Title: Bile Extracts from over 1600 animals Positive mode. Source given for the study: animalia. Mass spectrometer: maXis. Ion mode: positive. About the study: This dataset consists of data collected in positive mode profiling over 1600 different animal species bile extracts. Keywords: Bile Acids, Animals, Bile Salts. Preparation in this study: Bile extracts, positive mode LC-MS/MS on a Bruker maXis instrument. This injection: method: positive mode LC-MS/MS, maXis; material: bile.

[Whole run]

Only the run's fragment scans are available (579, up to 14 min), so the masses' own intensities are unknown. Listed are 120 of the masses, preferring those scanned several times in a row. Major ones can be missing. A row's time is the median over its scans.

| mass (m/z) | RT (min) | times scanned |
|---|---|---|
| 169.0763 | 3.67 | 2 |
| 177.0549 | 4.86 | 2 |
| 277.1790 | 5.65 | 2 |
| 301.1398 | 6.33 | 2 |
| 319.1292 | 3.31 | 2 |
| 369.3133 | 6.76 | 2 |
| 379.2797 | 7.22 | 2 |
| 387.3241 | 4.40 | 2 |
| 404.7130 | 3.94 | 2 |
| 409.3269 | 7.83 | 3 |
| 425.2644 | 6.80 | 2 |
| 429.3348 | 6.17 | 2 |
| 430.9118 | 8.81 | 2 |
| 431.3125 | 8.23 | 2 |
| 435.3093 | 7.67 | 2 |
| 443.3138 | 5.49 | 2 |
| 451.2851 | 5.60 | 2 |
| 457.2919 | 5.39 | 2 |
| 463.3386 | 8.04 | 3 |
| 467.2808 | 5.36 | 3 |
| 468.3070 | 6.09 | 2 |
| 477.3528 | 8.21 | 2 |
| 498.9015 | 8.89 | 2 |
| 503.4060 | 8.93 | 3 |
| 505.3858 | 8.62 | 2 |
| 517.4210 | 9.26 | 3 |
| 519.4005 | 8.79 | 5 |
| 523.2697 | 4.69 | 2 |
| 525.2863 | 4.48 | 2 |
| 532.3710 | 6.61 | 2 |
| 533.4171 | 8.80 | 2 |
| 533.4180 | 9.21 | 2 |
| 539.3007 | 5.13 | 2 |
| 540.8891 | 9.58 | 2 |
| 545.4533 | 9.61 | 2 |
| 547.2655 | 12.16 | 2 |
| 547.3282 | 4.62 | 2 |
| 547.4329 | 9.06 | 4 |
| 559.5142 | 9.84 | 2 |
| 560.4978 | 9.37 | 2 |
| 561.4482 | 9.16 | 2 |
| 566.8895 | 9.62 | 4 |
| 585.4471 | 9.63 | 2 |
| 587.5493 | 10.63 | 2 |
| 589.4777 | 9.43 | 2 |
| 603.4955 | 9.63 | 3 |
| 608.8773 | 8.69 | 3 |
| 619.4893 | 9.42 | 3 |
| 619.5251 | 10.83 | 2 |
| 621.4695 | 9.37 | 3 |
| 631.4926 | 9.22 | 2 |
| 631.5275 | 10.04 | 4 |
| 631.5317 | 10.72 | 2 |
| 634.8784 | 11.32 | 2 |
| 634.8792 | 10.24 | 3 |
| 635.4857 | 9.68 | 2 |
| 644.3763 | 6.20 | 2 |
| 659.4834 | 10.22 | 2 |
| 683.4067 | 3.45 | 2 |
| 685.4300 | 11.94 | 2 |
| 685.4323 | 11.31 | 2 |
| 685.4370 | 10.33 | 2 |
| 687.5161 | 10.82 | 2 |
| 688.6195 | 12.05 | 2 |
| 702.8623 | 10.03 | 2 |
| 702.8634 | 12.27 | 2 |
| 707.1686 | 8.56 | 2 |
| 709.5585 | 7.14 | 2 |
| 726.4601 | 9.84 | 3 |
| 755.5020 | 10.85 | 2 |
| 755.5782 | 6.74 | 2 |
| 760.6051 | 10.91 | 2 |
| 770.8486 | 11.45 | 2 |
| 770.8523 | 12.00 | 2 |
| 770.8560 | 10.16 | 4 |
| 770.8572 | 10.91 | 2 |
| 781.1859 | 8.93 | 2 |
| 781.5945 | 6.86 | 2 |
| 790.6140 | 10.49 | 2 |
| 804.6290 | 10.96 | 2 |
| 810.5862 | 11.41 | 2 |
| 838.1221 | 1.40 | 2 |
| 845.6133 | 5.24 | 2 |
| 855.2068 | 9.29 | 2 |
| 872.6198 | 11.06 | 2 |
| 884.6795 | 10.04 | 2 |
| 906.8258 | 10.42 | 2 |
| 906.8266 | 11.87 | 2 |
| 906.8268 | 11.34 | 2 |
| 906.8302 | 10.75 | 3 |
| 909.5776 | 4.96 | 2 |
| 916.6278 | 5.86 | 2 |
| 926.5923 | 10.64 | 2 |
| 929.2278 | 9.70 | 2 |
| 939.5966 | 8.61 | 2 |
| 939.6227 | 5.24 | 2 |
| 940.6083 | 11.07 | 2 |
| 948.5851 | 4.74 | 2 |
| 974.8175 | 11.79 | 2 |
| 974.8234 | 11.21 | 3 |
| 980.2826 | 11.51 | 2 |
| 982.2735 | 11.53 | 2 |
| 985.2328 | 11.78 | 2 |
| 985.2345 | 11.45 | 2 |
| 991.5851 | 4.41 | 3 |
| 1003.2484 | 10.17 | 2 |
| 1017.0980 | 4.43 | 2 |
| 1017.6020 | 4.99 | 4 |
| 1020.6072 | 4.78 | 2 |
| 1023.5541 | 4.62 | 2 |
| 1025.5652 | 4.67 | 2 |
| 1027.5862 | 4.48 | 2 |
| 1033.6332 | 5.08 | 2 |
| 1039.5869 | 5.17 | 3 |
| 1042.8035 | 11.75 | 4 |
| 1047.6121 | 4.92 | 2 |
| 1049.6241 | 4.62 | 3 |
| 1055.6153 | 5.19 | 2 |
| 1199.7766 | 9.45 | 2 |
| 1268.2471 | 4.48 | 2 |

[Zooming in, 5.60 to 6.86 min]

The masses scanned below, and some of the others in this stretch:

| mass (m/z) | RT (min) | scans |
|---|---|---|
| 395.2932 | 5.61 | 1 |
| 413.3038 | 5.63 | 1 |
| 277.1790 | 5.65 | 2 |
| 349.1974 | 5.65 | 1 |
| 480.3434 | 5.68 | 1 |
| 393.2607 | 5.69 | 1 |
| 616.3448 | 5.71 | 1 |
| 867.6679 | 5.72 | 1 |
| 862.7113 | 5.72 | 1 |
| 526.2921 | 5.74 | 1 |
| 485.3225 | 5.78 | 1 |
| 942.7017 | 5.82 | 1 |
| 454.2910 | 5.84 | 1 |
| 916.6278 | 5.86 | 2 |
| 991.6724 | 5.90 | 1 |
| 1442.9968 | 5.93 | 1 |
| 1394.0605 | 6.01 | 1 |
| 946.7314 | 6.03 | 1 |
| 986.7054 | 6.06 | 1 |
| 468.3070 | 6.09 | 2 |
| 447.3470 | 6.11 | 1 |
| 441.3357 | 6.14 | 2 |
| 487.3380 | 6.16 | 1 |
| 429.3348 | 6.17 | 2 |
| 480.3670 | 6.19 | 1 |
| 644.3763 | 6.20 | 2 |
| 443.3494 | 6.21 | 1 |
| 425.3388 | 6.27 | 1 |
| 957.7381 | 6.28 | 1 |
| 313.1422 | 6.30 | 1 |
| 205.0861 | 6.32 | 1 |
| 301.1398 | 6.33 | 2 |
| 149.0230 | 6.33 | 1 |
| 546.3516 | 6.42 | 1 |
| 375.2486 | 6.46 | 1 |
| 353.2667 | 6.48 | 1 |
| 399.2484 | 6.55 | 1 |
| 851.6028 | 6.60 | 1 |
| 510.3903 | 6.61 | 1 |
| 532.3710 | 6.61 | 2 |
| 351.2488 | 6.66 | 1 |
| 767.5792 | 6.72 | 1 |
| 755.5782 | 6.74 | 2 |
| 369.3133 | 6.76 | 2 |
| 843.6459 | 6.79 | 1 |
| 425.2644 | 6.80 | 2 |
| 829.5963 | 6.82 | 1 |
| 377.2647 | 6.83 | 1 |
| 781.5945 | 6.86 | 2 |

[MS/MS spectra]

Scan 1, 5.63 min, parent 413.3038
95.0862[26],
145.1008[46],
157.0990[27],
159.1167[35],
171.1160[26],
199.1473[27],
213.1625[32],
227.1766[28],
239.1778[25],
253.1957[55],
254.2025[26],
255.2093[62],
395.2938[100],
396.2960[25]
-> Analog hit: a known compound | COC(=O)C(C)=CCCC(C)C1CCC2C3C(O)CC4CC(O)CCC4(C)C3CC(O)C12C | [M+H-2H2O]+ | delta -14.0157 | -CH2. 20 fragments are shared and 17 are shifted. Ion formula C27H41O3+. The scaffold is a hypothesis.
Assigned peaks:
- 395.2938: C27H39O2+ loss of H2O
- 255.2093: C19H27+ loss of C8H14O3
- 253.1957: C19H25+ loss of C8H16O3
- 239.1778: C18H23+ loss of C9H18O3
- 213.1625: C16H21+
- 199.1473: C15H19+
- 171.1160: C13H15+
- 159.1167: C12H15+
- 145.1008: C11H13+
- 95.0862: C7H11+

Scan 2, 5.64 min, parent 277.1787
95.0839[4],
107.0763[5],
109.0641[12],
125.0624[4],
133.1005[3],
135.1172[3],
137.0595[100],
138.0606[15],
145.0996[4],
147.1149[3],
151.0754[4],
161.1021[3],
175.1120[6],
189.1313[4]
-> Ion formula C17H25O3+; adduct and structure open.
Assigned peaks:
- 175.1120: C12H15O+ loss of C5H10O2
- 137.0595: C8H9O2+ loss of C9H16O
- 109.0641: C7H9O+ loss of C10H16O2
- 95.0839: C7H11+ loss of C10H14O3

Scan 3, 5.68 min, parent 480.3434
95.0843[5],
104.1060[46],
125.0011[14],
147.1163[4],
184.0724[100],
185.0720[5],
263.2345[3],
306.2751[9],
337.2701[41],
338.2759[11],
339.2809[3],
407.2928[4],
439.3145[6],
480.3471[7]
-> Tentatively the lipid LPE O-19:1 (C24H50NO6P, [M+H]+).
Assigned peaks:
- 480.3471: precursor
- 439.3145: C22H48O6P+ loss of C2H3N
- 407.2928: C21H44O5P+ loss of C3H7NO
- 337.2701: C21H37O3+
- 184.0724: C5H15NO4P+
- 125.0011: C2H6O4P+
- 104.1060: C5H14NO+
- 95.0843: C7H11+

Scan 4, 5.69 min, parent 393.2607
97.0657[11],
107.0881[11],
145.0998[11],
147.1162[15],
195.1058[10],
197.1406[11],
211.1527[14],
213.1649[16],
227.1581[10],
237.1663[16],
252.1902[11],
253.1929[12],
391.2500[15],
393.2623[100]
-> Ion formula C21H38NaO5+; adduct and structure open. Another ion of the same compound would help confirm this.

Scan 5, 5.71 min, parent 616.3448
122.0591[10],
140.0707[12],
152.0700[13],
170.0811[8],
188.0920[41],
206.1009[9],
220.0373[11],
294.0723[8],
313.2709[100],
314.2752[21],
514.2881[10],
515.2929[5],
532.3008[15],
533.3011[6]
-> C27H55NO12P+; most likely C27H54NO12P as [M+H]+. No structure assigned. Class: Glycerophospholipids.
Assigned peaks:
- 532.3008: C26H47NO8P+
- 313.2709: C19H37O3+
- 294.0723: C10H17NO7P+
- 206.1009: C8H16NO5+
- 188.0920: C8H14NO4+
- 170.0811: C8H12NO3+
- 152.0700: C8H10NO2+
- 140.0707: C7H10NO2+
- 122.0591: C7H8NO+
Structure candidates for C27H54NO12P [M+H]+, most likely first:
- 0.23 CCCCCCCCCCCCCCCC(=O)OCC(O)COP(=O)(O)OCCNCC1(O)OCC(O)C(O)C1O
- 0.09 CCCCCCCCCCCCCCCC(=O)OC(CO)COP(=O)(O)OCCNCC1(O)OCC(O)C(O)C1O
- 0.68 other

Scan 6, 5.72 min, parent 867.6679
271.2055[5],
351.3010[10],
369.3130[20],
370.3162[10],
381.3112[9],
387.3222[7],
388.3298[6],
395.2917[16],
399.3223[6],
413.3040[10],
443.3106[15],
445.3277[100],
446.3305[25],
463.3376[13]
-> C52H92NaO8+; most likely C26H46O4 as [2M+Na]+. No structure assigned. Class: Steroids and steroid derivatives. Another ion of the same compound would help confirm this.
Assigned peaks:
- 271.2055: C19H27O+

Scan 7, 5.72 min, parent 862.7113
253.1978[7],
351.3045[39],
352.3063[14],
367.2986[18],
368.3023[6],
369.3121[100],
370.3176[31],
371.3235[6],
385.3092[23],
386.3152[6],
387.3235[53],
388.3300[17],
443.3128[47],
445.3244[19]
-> Comes out with scan 6, and together they fit one molecule, C26H46O4, as [2M+Na]+ there and [2M+NH4]+ here. The ion is then C52H96NO8+.
Assigned peaks:
- 443.3128: C28H43O4+
- 387.3235: C26H43O2+
- 385.3092: C26H41O2+
- 369.3121: C26H41O+
- 367.2986: C26H39O+
- 351.3045: C26H39+

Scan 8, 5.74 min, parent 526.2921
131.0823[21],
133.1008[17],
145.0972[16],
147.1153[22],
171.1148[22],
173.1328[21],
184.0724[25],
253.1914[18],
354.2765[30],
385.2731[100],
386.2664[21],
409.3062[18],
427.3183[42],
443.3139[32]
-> Ion formula C27H45NO7P+; adduct and structure open.
Assigned peaks:
- 385.2731: C25H37O3+ loss of C2H8NO4P
- 253.1914: C12H30O3P+
- 184.0724: C5H15NO4P+
- 173.1328: C13H17+
- 147.1153: C11H15+
- 133.1008: C10H13+

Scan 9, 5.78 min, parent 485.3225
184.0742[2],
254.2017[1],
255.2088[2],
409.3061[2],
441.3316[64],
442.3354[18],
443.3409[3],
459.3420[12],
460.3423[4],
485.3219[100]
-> Tentative composition C28H46NaO5+.
Assigned peaks:
- 485.3219: precursor
- 441.3316: C27H46NaO3+ loss of CO2

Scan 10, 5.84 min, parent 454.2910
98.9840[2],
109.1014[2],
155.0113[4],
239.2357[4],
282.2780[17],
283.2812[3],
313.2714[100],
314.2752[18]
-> lysophosphatidylethanolamine; LPE 16:0; C21H44NO7P; [M+H]+.
Assigned peaks:
- 313.2714: C19H37O3+ loss of C2H8NO4P
- 282.2780: C18H36NO+ loss of C3H9O6P

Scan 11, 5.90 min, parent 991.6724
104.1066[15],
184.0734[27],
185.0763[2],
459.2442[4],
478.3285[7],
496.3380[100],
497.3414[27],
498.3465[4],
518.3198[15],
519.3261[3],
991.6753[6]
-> Ion formula C48H101N2O14P2+; adduct and structure open. Class: Glycerophospholipids.
Assigned peaks:
- 991.6753: precursor
- 184.0734: C5H15NO4P+
- 104.1066: C5H14NO+

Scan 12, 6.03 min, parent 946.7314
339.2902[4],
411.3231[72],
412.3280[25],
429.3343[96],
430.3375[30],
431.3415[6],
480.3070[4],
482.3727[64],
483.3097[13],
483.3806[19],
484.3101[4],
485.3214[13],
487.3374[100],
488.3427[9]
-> Tentative composition C56H100NO10+. Another ion of the same compound would help confirm this.
Assigned peaks:
- 483.3806: C32H51O3+
- 483.3097: C30H43O5+
- 429.3343: C28H45O3+
- 411.3231: C28H43O2+
- 339.2902: C21H39O3+

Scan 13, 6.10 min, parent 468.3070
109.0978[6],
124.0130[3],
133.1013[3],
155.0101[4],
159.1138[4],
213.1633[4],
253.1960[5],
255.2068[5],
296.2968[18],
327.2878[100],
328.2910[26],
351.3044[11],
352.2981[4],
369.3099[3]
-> LPE 17:0, C22H46NO7P, [M+H]+; lysophosphatidylethanolamine by its class-specific fragments. The spectrum gives chain length, not branching or attachment site.
Assigned peaks:
- 351.3044: C19H44O3P+ loss of C3H3NO4
- 327.2878: C20H39O3+ loss of C2H8NO4P
- 296.2968: C19H38NO+ loss of C3H9O6P
- 253.1960: C19H25+

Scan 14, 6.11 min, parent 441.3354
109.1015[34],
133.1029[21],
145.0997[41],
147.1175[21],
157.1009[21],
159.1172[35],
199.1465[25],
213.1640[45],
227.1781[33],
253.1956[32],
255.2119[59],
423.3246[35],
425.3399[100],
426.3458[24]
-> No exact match. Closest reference: trihydroxycholestanoic acid, CC(CCCC(C)C1CCC2C3C(O)CC4CC(O)CCC4(C)C3CC(O)C12C)C(=O)O ([M+H-2H2O]+ 415.3207), shifted by +26.0157 (+C2H2). 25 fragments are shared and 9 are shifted. That gives C29H45O3+. The formula is firmer than the structure.
Assigned peaks:
- 423.3246: C29H43O2+ loss of H2O
- 255.2119: C19H27+ loss of C10H18O3
- 253.1956: C19H25+ loss of C10H20O3
- 227.1781: C17H23+
- 213.1640: C16H21+
- 199.1465: C15H19+
- 159.1172: C12H15+
- 157.1009: C12H13+
- 147.1175: C11H15+
- 145.0997: C11H13+
- 109.1015: C8H13+

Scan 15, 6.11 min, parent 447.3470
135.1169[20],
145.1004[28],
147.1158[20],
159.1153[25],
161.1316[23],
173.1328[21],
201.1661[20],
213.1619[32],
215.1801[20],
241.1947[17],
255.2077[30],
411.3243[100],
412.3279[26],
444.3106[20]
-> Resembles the [M+H-H2O]+ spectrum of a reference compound (COC(=O)C(CO)CCCC(C)C1CCC2C3C(O)CC4CC(O)CCC4(C)C3CC(O)C12C, m/z 463.3418); the precursor differs by -O. 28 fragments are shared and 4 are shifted. That gives C28H47O4+. The link is tentative.
Assigned peaks:
- 411.3243: C28H43O2+ loss of 2 H2O
- 241.1947: C18H25+
- 215.1801: C16H23+
- 213.1619: C16H21+
- 173.1328: C13H17+
- 161.1316: C12H17+
- 159.1153: C12H15+
- 147.1158: C11H15+
- 145.1004: C11H13+
- 135.1169: C10H15+

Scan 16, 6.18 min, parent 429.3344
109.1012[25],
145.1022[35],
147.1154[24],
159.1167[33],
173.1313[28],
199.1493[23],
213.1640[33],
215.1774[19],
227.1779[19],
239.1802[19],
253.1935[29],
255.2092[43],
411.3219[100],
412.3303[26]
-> [M+H-2H2O]+ of C28H48O5; a weak lead is CC(CCCC(C)C1CCC2C3C(O)CC4CC(O)CCC4(C)C3CC(O)C12C)CC(=O)O or something close to it. Class: Steroids and steroid derivatives.
Assigned peaks:
- 411.3219: C28H43O2+ loss of H2O
- 255.2092: C19H27+ loss of C9H18O3
- 253.1935: C19H25+ loss of C9H20O3
- 239.1802: C18H23+ loss of C10H22O3
- 227.1779: C17H23+
- 215.1774: C16H23+
- 213.1640: C16H21+
- 199.1493: C15H19+
- 173.1313: C13H17+
- 159.1167: C12H15+
- 147.1154: C11H15+
- 145.1022: C11H13+
- 109.1012: C8H13+

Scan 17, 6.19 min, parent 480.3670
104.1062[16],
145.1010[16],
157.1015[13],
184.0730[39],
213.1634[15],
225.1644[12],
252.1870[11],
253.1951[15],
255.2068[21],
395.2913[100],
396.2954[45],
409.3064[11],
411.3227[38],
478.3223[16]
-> Small ions: 157.1015 C12H13+, 145.1010 C11H13+, 104.1062 C5H14NO+. Commonly read as 104.1062 (choline), though other structures fit.

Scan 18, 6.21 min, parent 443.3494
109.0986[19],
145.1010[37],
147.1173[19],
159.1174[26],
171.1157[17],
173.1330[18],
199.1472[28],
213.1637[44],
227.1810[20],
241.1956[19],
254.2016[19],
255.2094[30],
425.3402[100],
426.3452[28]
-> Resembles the [M+H-2H2O]+ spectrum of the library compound (COC(=O)C(CO)CCCC(C)C1CCC2C3C(O)CC4CC(O)CCC4(C)C3CC(O)C12C, m/z 445.3312); the precursor differs by +CH2 -O. 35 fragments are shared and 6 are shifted. Ion formula C29H47O3+.
Assigned peaks:
- 425.3402: C29H45O2+ loss of H2O
- 255.2094: C19H27+ loss of C10H20O3
- 241.1956: C18H25+
- 227.1810: C17H23+
- 213.1637: C16H21+
- 199.1472: C15H19+
- 173.1330: C13H17+
- 171.1157: C13H15+
- 159.1174: C12H15+
- 147.1173: C11H15+
- 145.1010: C11H13+

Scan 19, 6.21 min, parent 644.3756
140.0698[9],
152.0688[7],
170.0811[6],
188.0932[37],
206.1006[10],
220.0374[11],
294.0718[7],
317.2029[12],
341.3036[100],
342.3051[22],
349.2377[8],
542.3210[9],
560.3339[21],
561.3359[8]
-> C29H59NO12P+; most likely C29H58NO12P as [M+H]+. No structure assigned.
Assigned peaks:
- 560.3339: C28H51NO8P+
- 349.2377: C21H33O4+
- 341.3036: C21H41O3+
- 294.0718: C10H17NO7P+
- 206.1006: C8H16NO5+
- 188.0932: C8H14NO4+
- 170.0811: C8H12NO3+
- 140.0698: C7H10NO2+
Structure candidates for C29H58NO12P [M+H]+, most likely first:
- 0.32 CCCCCCCCCCCCCCCCCC(=O)OCC(O)COP(=O)(O)OCCNCC1(O)OCC(O)C(O)C1O
- 0.17 CCCCCCCCCCCCCCCCCC(=O)OC(CO)COP(=O)(O)OCCNCC1(O)OCC(O)C(O)C1O
- 0.51 other

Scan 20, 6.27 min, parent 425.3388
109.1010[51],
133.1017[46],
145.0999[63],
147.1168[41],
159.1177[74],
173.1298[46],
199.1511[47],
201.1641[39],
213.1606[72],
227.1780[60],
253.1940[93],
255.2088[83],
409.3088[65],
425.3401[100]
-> Tentative composition C29H45O2+. Another ion of the same compound would help confirm this.
Assigned peaks:
- 425.3401: precursor
- 409.3088: C28H41O2+ loss of CH4
- 255.2088: C19H27+ loss of C10H18O2
- 253.1940: C19H25+ loss of C10H20O2
- 227.1780: C17H23+ loss of C12H22O2
- 201.1641: C15H21+
- 159.1177: C12H15+
- 147.1168: C11H15+
- 145.0999: C11H13+
- 133.1017: C10H13+
- 109.1010: C8H13+

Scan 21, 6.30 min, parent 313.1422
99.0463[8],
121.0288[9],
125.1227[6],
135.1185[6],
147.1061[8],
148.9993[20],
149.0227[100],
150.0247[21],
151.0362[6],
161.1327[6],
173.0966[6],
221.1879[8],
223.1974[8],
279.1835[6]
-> C19H21O4+; most likely C19H20O4 as [M+H]+. No structure assigned.
Assigned peaks:
- 173.0966: C12H13O+ loss of C7H8O3
- 161.1327: C12H17+ loss of C7H4O4
- 149.0227: C8H5O3+ loss of C11H16O
- 121.0288: C7H5O2+ loss of C12H16O2
Structure candidates for C19H20O4 [M+H]+, most likely first:
- 0.23 Benzyl butyl phthalate, CCCCOC(=O)c1ccccc1C(=O)OCc1ccccc1
- 0.77 other

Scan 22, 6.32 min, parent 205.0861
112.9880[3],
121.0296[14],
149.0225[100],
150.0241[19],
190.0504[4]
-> Ion formula C12H13O3+; adduct and structure open.
Assigned peaks:
- 149.0225: C8H5O3+ loss of C4H8
- 121.0296: C7H5O2+ loss of C5H8O
Structure candidates for C12H14O4 [M+H-H2O]+, most likely first:
- 0.42 Monobutyl phthalate, CCCCOC(=O)c1ccccc1C(=O)O
- 0.58 other

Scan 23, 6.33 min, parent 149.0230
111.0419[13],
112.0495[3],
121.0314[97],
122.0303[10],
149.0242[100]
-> Ion formula C8H5O3+; adduct and structure open.

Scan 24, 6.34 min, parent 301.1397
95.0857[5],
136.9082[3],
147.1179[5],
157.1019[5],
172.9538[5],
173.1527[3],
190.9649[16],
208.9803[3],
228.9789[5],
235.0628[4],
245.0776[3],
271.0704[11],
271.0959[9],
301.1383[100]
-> Tentative composition C16H22NaO4+. A better scan would help confirm this.

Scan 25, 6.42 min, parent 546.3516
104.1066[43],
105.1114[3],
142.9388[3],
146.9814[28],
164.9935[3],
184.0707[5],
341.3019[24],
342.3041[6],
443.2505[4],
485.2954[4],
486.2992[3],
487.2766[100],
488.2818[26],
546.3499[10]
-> [M+Na]+ of LPC 18:0, C26H54NO7P; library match, given at the level the spectrum supports. The spectrum gives chain length, not branching or attachment site.
Assigned peaks:
- 546.3499: precursor
- 487.2766: C23H45NaO7P+ loss of C3H9N
- 443.2505: C21H41NaO6P+ loss of C5H13NO
- 341.3019: C21H41O3+
- 146.9814: C2H5NaO4P+
- 104.1066: C5H14NO+

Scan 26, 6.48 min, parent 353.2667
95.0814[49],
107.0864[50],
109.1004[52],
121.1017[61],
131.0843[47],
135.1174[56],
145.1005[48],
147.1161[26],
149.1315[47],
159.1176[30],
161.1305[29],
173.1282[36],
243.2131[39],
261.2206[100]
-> C21H37O4+; most likely C21H36O4 as [M+H]+. No structure assigned. Class: Fatty Acyls.
Assigned peaks:
- 261.2206: C18H29O+ loss of C3H8O3
- 159.1176: C12H15+
- 149.1315: C11H17+
- 147.1161: C11H15+
- 145.1005: C11H13+
- 135.1174: C10H15+
- 131.0843: C10H11+
- 121.1017: C9H13+
- 109.1004: C8H13+
- 107.0864: C8H11+

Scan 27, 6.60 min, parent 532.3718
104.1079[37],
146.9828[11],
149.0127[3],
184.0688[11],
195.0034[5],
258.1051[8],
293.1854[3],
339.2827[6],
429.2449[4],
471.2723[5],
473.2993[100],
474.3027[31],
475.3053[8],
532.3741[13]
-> Probably LPC O-18:0, C26H56NO6P, as [M+Na]+.
Assigned peaks:
- 532.3741: precursor
- 473.2993: C23H47NaO6P+ loss of C3H9N
- 104.1079: C5H14NO+

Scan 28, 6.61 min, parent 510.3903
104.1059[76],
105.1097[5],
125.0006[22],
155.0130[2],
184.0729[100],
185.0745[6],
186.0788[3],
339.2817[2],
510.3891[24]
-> Elutes with scan 27, and together they fit one molecule, C26H56NO6P, as [M+Na]+ there and [M+H]+ here. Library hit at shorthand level: LPC O-18:0 | C26H56NO6P | [M+H]+. The spectrum gives chain length, not branching or attachment site.
Assigned peaks:
- 510.3891: precursor
- 184.0729: C5H15NO4P+
- 125.0006: C2H6O4P+
- 104.1059: C5H14NO+

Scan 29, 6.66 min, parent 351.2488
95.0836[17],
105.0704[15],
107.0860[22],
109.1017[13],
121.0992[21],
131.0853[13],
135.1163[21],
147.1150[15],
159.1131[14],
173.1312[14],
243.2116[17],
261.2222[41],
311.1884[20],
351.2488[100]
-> Tentatively the lipid MG 16:1 (C19H36O4, [M+Na]+). Another ion of the same compound would help confirm this.
Assigned peaks:
- 351.2488: precursor
- 261.2222: C18H29O+
- 243.2116: C18H27+
- 135.1163: C10H15+
- 131.0853: C10H11+
- 109.1017: C8H13+
- 107.0860: C8H11+
- 105.0704: C8H9+

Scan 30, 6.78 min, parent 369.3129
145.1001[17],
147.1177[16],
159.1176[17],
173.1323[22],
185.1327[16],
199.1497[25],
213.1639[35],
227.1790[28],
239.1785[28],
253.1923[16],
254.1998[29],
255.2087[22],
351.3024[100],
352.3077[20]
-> C26H41O+; most likely C26H44O3 as [M+H-2H2O]+. No structure assigned. Class: Steroids and steroid derivatives.
Assigned peaks:
- 351.3024: C26H39+ loss of H2O
- 255.2087: C19H27+ loss of C7H14O
- 253.1923: C19H25+ loss of C7H16O
- 239.1785: C18H23+ loss of C8H18O
- 227.1790: C17H23+ loss of C9H18O
- 213.1639: C16H21+ loss of C10H20O
- 199.1497: C15H19+ loss of C11H22O
- 185.1327: C14H17+ loss of C12H24O
- 173.1323: C13H17+ loss of C13H24O
- 159.1176: C12H15+
- 147.1177: C11H15+
- 145.1001: C11H13+
Structure candidates for C26H44O3 [M+H-2H2O]+, most likely first:
- 0.20 C=C(C)CCC(C)C1CCC2C3C(O)CC4CC(O)CCC4(C)C3CC(O)C12C
- 0.11 C=CCCCC(C)C1CCC2C3C(O)CC4CC(O)CCC4(C)C3CC(O)C12C (in silico)
- 0.69 other

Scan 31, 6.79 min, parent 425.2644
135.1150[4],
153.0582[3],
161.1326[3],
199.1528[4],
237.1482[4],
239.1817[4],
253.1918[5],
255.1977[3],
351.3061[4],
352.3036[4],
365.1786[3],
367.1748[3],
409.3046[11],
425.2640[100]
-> Ion formula C20H42O7P+; adduct and structure open. A better scan would help confirm this.

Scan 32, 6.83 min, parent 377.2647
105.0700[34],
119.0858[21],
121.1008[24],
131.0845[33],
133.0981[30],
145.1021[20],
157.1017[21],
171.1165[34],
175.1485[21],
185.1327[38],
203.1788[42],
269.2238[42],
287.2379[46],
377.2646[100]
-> Small ions: 157.1017 C12H13+, 119.0858 C9H11+, 105.0700 C8H9+. Ranked ion formulas (unconfirmed): C21H38NaO4+, score 0.10.

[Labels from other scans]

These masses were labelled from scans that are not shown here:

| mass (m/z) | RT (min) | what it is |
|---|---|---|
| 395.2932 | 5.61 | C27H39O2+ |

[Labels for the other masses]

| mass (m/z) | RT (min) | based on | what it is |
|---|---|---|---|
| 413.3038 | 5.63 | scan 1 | C27H41O3+ |
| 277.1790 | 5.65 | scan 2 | C17H25O3+ |
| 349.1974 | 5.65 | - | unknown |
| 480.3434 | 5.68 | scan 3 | tentatively LPE O-19:1, C24H50NO6P [M+H]+ |
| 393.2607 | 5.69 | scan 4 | probably C21H38NaO5+ |
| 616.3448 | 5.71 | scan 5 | probably C27H54NO12P [M+H]+ |
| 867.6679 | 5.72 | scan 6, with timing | probably [2M+Na]+ of the molecule that gives 862.7113 (C26H46O4) |
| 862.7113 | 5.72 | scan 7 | probably C26H46O4 [2M+NH4]+ |
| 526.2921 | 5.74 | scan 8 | C27H45NO7P+ |
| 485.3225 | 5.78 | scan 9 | tentatively C28H46NaO5+ |
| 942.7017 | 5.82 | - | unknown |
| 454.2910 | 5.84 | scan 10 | LPE 16:0, C21H44NO7P [M+H]+ |
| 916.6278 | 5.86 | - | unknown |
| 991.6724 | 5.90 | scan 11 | C48H101N2O14P2+ |
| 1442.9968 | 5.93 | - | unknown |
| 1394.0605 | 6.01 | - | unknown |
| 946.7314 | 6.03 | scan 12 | tentatively C56H100NO10+ |
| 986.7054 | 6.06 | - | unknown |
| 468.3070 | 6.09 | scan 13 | LPE 17:0, C22H46NO7P [M+H]+ |
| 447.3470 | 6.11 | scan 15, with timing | probably [M+H-H2O]+ of the molecule that gives 429.3348 (C28H48O5) |
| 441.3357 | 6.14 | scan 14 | C29H45O3+ |
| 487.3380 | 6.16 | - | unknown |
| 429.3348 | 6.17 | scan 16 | tentatively CC(CCCC(C)C1CCC2C3C(O)CC4CC(O)CCC4(C)C3CC(O)C12C)CC(=O)O or an isomer, C28H48O5 [M+H-2H2O]+ |
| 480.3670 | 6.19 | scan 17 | unknown |
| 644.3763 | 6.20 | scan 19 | probably C29H58NO12P [M+H]+ |
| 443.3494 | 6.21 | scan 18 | C29H47O3+ |
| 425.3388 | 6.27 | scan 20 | tentatively C29H45O2+ |
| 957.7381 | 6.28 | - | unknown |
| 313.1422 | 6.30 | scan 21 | probably C19H20O4 [M+H]+ |
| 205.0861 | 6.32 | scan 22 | C12H13O3+ |
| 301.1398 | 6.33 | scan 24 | tentatively C16H22NaO4+ |
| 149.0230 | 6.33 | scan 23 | probably C8H5O3+ |
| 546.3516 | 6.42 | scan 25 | putatively LPC 18:0, C26H54NO7P [M+Na]+ |
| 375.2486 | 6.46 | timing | probably [M+Na]+ of the molecule that gives 353.2667 (C21H36O4) |
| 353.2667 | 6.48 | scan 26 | probably C21H36O4 [M+H]+ |
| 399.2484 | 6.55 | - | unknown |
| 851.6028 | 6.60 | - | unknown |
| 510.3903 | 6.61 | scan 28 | putatively LPC O-18:0, C26H56NO6P [M+H]+ |
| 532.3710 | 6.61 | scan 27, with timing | probably [M+Na]+ of the molecule that gives 510.3903 (putatively LPC O-18:0) |
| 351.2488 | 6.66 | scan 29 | tentatively MG 16:1, C19H36O4 [M+Na]+ |
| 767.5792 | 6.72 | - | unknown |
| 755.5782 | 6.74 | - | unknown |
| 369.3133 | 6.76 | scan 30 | probably C26H44O3 [M+H-2H2O]+ |
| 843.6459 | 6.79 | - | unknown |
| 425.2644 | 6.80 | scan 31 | probably C20H42O7P+ |
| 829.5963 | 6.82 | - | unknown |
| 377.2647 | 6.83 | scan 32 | unknown |
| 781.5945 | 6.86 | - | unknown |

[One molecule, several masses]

- At 5.72 min, 2 masses probably come from one molecule, C26H46O4: 862.7113 [2M+NH4]+ and 867.6679 [2M+Na]+.
- At 6.17 min, 2 masses probably come from one molecule, tentatively CC(CCCC(C)C1CCC2C3C(O)CC4CC(O)CCC4(C)C3CC(O)C12C)CC(=O)O or an isomer (C28H48O5): 429.3348 [M+H-2H2O]+ and 447.3470 [M+H-H2O]+.
- At 6.48 min, 2 masses probably come from one molecule, C21H36O4: 353.2667 [M+H]+ and 375.2486 [M+Na]+.
- At 6.61 min, 2 masses probably come from one molecule, putatively LPC O-18:0 (C26H56NO6P): 510.3903 [M+H]+ and 532.3710 [M+Na]+.